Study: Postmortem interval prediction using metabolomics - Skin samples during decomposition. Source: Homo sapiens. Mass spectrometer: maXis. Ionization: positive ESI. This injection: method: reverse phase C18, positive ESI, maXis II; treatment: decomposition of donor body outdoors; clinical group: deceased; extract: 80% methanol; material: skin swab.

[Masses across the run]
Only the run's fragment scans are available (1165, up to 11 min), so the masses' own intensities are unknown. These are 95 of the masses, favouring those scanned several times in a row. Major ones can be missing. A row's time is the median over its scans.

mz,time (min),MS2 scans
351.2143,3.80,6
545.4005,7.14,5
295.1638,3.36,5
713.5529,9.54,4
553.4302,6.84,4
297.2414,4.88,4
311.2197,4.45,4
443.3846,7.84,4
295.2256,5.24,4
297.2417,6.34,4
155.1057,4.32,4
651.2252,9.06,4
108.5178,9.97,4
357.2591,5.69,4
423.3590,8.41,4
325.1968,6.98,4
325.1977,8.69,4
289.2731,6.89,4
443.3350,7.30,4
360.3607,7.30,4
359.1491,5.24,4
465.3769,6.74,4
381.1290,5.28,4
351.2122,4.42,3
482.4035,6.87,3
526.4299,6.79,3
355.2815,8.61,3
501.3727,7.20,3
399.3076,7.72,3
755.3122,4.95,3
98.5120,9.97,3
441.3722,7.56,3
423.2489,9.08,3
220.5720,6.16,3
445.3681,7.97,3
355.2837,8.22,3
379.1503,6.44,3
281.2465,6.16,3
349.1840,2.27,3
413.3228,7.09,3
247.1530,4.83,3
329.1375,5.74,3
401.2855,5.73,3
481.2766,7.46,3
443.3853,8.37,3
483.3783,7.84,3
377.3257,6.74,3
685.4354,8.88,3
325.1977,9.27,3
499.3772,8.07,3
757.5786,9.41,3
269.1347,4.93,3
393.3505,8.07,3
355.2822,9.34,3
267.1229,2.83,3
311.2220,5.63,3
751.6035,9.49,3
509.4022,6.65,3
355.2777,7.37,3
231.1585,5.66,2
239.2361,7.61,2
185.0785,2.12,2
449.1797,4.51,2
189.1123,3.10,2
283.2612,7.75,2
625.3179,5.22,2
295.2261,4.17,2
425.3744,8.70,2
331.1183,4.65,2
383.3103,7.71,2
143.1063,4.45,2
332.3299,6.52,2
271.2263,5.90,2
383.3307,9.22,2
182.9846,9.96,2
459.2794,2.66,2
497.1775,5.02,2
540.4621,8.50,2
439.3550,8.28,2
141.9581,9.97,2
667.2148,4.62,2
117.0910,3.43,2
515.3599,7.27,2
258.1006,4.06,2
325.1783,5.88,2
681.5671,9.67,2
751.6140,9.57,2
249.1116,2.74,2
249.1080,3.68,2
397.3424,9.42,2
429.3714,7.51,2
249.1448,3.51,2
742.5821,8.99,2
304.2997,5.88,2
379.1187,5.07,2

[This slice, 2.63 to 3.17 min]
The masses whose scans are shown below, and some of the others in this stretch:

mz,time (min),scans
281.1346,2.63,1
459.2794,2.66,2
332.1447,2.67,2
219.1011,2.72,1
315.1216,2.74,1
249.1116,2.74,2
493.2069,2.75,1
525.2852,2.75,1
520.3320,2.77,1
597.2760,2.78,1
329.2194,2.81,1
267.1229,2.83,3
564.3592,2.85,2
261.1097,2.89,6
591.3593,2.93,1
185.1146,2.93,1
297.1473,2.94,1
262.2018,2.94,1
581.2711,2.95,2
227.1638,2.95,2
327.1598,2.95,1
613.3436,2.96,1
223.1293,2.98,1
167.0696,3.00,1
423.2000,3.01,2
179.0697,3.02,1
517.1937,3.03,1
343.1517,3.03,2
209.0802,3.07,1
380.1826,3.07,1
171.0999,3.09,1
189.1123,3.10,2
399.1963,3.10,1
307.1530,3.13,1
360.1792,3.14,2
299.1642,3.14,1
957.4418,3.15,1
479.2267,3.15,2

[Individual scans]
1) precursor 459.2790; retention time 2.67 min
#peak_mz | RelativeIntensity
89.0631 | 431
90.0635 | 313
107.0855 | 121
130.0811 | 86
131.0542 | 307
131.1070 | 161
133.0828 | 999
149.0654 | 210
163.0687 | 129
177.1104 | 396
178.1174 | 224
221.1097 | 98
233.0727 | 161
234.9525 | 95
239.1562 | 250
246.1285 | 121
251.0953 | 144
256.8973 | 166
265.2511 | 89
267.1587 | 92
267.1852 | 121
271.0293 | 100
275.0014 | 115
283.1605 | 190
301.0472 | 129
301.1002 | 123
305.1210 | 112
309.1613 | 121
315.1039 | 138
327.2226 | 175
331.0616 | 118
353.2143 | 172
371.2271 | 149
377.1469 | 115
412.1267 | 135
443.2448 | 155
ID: Tentative composition C20H43O11+. Some main peaks are unassigned, so the spectrum may be mixed.

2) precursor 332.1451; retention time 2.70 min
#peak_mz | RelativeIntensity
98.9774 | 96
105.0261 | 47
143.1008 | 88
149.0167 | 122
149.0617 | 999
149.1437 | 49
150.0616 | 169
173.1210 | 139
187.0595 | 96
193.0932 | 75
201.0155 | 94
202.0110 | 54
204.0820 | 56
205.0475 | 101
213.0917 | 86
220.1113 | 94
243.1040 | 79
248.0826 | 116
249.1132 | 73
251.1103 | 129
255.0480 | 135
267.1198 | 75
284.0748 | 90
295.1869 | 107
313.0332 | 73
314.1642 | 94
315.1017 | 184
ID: Composition C18H22NO5+; not identified further. This scan alone may not settle the call. Some main peaks are unassigned, so the spectrum may be mixed.

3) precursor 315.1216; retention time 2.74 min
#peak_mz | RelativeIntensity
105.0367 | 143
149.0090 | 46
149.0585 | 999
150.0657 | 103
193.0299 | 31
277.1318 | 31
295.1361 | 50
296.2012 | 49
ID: [M+H]+ of C18H18O5; best candidate, uncertain: Diethylene glycol dibenzoate, O=C(OCCOCCOC(=O)c1ccccc1)c1ccccc1. This scan alone may not settle the call.
Chance of each structure for C18H18O5 [M+H]+:
Diethylene glycol dibenzoate, O=C(OCCOCCOC(=O)c1ccccc1)c1ccccc1 59%
not listed 41%
Peak assignments:
149.0585 = C9H9O2+

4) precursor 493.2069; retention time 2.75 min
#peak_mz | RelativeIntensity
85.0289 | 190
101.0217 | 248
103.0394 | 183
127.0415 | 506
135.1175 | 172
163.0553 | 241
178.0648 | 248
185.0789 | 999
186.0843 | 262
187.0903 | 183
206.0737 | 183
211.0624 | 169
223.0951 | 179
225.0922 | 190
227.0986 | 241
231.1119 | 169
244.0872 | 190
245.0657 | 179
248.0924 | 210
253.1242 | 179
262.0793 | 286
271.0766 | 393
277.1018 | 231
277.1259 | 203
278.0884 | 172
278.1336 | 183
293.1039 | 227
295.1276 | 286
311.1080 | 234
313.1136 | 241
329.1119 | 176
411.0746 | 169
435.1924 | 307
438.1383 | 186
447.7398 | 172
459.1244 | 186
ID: Small ions: 135.1175 C10H15+, 85.0289 C4H5O2+. No confident formula. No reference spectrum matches.

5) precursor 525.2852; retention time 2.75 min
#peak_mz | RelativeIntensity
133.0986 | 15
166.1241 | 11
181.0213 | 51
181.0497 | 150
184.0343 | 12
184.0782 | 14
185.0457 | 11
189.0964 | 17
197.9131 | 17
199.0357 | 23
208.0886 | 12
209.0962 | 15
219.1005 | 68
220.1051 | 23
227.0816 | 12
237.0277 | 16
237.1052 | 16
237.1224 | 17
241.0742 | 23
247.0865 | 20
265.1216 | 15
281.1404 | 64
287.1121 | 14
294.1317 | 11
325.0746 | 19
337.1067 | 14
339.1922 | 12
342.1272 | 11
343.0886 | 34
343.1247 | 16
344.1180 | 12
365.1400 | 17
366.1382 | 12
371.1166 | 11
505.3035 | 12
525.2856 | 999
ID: Likely undecaethylene glycol, OCCOCCOCCOCCOCCOCCOCCOCCOCCOCCOCCO (C22H46O12, [M+Na]+). Another ion of the same compound would help confirm this.
Peak assignments:
181.0497 = C9H9O4+
185.0457 = C8H9O5+
281.1404 = C15H21O5+
325.0746 = C9H18NaO11+
343.0886 = C9H20NaO12+
343.1247 = C12H23O11+
365.1400 = C13H26NaO10+
371.1166 = C11H24NaO12+
525.2856 = C22H46NaO12+ precursor

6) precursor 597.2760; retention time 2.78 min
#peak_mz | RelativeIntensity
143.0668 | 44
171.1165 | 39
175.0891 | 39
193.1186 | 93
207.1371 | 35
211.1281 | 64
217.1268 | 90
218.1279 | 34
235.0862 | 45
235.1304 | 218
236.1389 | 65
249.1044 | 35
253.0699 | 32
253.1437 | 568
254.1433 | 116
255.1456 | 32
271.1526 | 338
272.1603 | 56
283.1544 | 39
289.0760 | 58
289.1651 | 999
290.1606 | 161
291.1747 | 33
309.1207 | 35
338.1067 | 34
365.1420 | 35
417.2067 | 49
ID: Ion C26H45O15+, likely [M+H]+ of C26H44O15; structure open.
Peak assignments:
235.1304 = C14H19O3+
253.1437 = C14H21O4+
271.1526 = C14H23O5+
289.0760 = C8H17O11+
289.1651 = C14H25O6+

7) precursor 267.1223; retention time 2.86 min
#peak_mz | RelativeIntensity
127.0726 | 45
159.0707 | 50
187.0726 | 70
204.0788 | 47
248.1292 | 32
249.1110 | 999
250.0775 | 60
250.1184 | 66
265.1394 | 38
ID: [M+H]+ of C15H14N4O; best candidate, uncertain: fepitrizol, Cn1nc(-c2cccnc2)nc1-c1ccccc1CO. This scan alone may not settle the call.
Chance of each structure for C15H14N4O [M+H]+:
fepitrizol, Cn1nc(-c2cccnc2)nc1-c1ccccc1CO 66%
not listed 34%
Peak assignments:
249.1110 = C15H13N4+ (loss of H2O)

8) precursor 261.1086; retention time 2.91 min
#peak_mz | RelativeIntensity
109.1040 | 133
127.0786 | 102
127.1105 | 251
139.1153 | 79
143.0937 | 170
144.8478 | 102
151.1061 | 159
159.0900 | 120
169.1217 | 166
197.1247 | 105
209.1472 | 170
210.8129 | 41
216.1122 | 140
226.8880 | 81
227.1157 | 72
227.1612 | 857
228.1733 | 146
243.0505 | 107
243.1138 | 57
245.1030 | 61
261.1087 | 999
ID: Tentative composition C13H18NaO4+. Another ion of the same compound would help confirm this. Some main peaks are unassigned, so the spectrum may be mixed.

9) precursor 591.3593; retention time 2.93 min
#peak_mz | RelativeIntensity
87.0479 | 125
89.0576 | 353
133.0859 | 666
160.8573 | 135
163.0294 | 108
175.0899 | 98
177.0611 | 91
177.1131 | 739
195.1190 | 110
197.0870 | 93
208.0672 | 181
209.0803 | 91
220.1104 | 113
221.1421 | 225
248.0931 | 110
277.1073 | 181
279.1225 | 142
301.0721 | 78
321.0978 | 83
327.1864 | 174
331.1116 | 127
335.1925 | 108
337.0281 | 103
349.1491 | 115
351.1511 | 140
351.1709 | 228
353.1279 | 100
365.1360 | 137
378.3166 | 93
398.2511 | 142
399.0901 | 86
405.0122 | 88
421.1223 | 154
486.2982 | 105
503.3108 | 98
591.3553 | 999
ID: Tentative composition C26H55O14+. This scan alone may not settle the call.

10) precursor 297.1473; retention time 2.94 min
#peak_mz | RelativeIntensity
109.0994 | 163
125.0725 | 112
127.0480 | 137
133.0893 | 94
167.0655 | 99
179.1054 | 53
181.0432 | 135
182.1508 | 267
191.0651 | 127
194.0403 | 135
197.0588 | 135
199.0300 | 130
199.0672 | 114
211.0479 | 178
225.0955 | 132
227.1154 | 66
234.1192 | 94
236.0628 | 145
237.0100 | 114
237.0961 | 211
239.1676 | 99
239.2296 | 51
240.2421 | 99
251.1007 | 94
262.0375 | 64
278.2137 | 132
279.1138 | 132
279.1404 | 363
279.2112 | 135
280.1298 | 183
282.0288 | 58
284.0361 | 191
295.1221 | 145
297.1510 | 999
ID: Tentative composition C19H21O3+. Some main peaks are unassigned, so the spectrum may be mixed.

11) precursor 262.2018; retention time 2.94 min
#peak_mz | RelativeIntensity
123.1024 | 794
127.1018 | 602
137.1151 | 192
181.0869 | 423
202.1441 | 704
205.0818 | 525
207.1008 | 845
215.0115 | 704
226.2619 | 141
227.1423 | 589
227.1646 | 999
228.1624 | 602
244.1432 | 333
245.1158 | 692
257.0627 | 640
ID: Composition C13H28NO4+; not identified further. This scan alone may not settle the call.

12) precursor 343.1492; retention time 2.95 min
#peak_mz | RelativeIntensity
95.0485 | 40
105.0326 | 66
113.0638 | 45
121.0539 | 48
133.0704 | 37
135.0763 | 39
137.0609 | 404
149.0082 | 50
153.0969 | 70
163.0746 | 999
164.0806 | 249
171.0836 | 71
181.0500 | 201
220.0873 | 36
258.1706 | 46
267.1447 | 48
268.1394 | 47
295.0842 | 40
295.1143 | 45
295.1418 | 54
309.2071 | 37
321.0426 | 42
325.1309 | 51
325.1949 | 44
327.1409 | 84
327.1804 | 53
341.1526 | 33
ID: Likely Di(propylene glycol) dibenzoate, CC(COCC(C)OC(=O)c1ccccc1)OC(=O)c1ccccc1 (C20H22O5, [M+H]+). This scan alone may not settle the call.
Chance of each structure for C20H22O5 [M+H]+:
Di(propylene glycol) dibenzoate, CC(COCC(C)OC(=O)c1ccccc1)OC(=O)c1ccccc1 78%
2-(2-benzoyloxypropoxy)propyl benzoate, CC(COC(=O)c1ccccc1)OCC(C)OC(=O)c1ccccc1 3%
not listed 19%
Peak assignments:
95.0485 = C6H7O+
105.0326 = C7H5O+ benzoyl
137.0609 = C8H9O2+
163.0746 = C10H11O2+
181.0500 = C9H9O4+

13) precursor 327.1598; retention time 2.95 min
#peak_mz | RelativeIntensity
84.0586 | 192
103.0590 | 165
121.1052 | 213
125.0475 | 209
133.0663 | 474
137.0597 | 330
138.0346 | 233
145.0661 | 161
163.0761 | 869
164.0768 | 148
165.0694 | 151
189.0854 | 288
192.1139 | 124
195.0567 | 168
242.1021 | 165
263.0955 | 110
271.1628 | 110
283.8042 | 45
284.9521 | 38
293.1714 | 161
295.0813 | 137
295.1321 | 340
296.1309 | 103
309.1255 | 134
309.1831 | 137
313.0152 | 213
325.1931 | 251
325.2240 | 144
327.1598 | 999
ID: Tentative composition C20H23O4+.

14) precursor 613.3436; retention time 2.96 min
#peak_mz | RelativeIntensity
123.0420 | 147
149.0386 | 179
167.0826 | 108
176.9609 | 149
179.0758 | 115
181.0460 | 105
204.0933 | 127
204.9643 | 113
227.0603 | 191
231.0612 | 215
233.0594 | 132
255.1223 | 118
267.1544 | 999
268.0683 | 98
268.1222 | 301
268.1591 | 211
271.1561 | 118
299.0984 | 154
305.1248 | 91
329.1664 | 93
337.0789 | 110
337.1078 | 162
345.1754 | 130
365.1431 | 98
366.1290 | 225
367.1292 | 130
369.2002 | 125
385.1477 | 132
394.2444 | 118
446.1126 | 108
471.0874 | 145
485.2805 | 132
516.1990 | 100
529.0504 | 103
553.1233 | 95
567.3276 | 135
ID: Likely HO-PEG13-OH, OCCOCCOCCOCCOCCOCCOCCOCCOCCOCCOCCOCCOCCO (C26H54O14, [M+Na]+). Another ion of the same compound would help confirm this.
Peak assignments:
271.1561 = C14H23O5+
299.0984 = C10H19O10+
305.1248 = C13H21O8+
345.1754 = C13H29O10+
365.1431 = C13H26NaO10+

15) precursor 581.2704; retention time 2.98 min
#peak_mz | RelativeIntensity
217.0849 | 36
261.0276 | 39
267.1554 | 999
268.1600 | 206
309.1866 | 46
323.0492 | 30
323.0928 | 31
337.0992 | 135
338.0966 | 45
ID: Ion C31H42NaO9+, likely [M+Na]+ of C31H42O9; structure open. This scan alone may not settle the call.
Peak assignments:
267.1554 = C13H24NaO4+
309.1866 = C21H25O2+

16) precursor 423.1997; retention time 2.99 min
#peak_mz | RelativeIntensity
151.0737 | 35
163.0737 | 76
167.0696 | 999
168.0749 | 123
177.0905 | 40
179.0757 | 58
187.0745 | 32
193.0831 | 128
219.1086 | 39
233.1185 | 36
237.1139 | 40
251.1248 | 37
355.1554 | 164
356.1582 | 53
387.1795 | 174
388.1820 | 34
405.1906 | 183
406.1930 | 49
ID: [M+H]+ of C22H30O8; best candidate, uncertain: 5,5'-Dimethoxysecoisolariciresinol, COc1cc(CC(CO)C(CO)Cc2cc(OC)c(O)c(OC)c2)cc(OC)c1O. Class: Dibenzylbutane lignans.
Chance of each structure for C22H30O8 [M+H]+:
5,5'-Dimethoxysecoisolariciresinol, COc1cc(CC(CO)C(CO)Cc2cc(OC)c(O)c(OC)c2)cc(OC)c1O 57%
not listed 43%
Peak assignments:
163.0737 = C10H11O2+
167.0696 = C9H11O3+
177.0905 = C11H13O2+
237.1139 = C13H17O4+
355.1554 = C21H23O5+
387.1795 = C22H27O6+ (loss of 2 H2O)
405.1906 = C22H29O7+ (loss of H2O)

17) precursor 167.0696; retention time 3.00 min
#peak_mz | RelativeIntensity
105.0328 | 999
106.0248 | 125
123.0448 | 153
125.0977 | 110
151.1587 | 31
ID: Ion C9H11O3+, likely [M+H]+ of C9H10O3; structure open.
Chance of each structure for C9H10O3 [M+H]+:
2-Hydroxyethyl benzoate, O=C(OCCO)c1ccccc1 29%
not listed 71%
Peak assignments:
105.0328 = C7H5O+ (loss of C2H6O2)
123.0448 = C7H7O2+ (loss of C2H4O)

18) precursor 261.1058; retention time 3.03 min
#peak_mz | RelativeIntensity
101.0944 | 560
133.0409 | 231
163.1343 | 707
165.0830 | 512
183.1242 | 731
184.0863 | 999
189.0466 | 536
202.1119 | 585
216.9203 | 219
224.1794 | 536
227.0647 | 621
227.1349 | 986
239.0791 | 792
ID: Tentative composition C13H18NaO4+. Another ion of the same compound would help confirm this.

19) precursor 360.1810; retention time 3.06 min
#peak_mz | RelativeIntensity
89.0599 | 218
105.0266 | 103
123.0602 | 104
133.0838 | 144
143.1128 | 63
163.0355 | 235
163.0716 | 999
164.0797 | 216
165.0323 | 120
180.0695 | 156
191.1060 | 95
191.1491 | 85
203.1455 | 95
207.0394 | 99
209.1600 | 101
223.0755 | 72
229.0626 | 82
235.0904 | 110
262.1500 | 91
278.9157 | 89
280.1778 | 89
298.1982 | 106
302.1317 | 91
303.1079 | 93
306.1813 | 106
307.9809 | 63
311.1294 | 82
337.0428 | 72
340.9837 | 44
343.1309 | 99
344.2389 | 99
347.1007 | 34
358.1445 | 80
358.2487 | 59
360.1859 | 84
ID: Composition C20H26NO5+; not identified further. This scan alone may not settle the call. Some main peaks are unassigned, so the spectrum may be mixed.

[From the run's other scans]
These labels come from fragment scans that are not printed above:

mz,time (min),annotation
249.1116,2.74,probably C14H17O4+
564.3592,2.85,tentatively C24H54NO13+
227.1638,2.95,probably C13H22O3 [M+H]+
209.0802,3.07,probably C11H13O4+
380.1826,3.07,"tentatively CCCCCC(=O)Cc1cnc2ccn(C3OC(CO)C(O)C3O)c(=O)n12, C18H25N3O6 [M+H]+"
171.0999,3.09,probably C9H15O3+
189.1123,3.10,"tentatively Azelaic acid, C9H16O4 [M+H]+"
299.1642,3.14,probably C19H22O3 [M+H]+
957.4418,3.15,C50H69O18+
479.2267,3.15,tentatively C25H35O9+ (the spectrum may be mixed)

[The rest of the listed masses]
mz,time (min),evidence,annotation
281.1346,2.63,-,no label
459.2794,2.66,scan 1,tentatively C20H43O11+ (the spectrum may be mixed)
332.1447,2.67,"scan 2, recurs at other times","probably C18H22NO5+ (the spectrum may be mixed) (perhaps background, or a peak's tail)"
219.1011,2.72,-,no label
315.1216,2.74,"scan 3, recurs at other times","tentatively Diethylene glycol dibenzoate, C18H18O5 [M+H]+, usually a lab contaminant (perhaps background, or a peak's tail)"
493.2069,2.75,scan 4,no label
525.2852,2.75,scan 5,"likely undecaethylene glycol, C22H46O12 [M+Na]+, usually a lab contaminant"
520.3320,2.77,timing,"probably [M+NH4]+ of the molecule that gives 525.2852 (likely undecaethylene glycol), usually a lab contaminant"
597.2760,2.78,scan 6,probably C26H44O15 [M+H]+
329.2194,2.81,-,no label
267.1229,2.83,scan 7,"tentatively fepitrizol, C15H14N4O [M+H]+"
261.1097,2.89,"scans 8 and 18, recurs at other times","tentatively C13H18NaO4+ (the spectrum may be mixed) (perhaps background, or a peak's tail)"
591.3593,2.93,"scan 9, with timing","probably [M+H]+ of the molecule that gives 613.3436 (likely HO-PEG13-OH), usually a lab contaminant"
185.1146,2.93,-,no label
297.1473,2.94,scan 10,tentatively C19H21O3+ (the spectrum may be mixed)
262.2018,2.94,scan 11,probably C13H28NO4+
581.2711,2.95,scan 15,probably C31H42O9 [M+Na]+
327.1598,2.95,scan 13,tentatively C20H23O4+
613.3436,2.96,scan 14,"likely HO-PEG13-OH, C26H54O14 [M+Na]+, usually a lab contaminant"
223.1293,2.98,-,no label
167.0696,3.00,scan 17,probably C9H10O3 [M+H]+
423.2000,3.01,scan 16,"tentatively 5,5'-Dimethoxysecoisolariciresinol, C22H30O8 [M+H]+"
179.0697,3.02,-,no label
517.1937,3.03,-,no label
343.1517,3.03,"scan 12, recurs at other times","likely Di(propylene glycol) dibenzoate, C20H22O5 [M+H]+, usually a lab contaminant (perhaps background, or a peak's tail)"
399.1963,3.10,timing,probably [2M+Na]+ of the molecule that gives 189.1123 (tentatively Azelaic acid)
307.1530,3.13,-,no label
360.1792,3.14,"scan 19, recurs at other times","probably C20H26NO5+ (the spectrum may be mixed) (perhaps background, or a peak's tail)"

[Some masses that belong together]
- At 2.75 min, 2 masses probably come from one molecule, likely undecaethylene glycol (C22H46O12), usually a lab contaminant: 525.2852 [M+Na]+ and 520.3320 [M+NH4]+.
- At 2.96 min, 2 masses probably come from one molecule, likely HO-PEG13-OH (C26H54O14), usually a lab contaminant: 613.3436 [M+Na]+ and 591.3593 [M+H]+.
- At 3.10 min, 2 masses probably come from one molecule, tentatively Azelaic acid (C9H16O4): 189.1123 [M+H]+ and 399.1963 [2M+Na]+.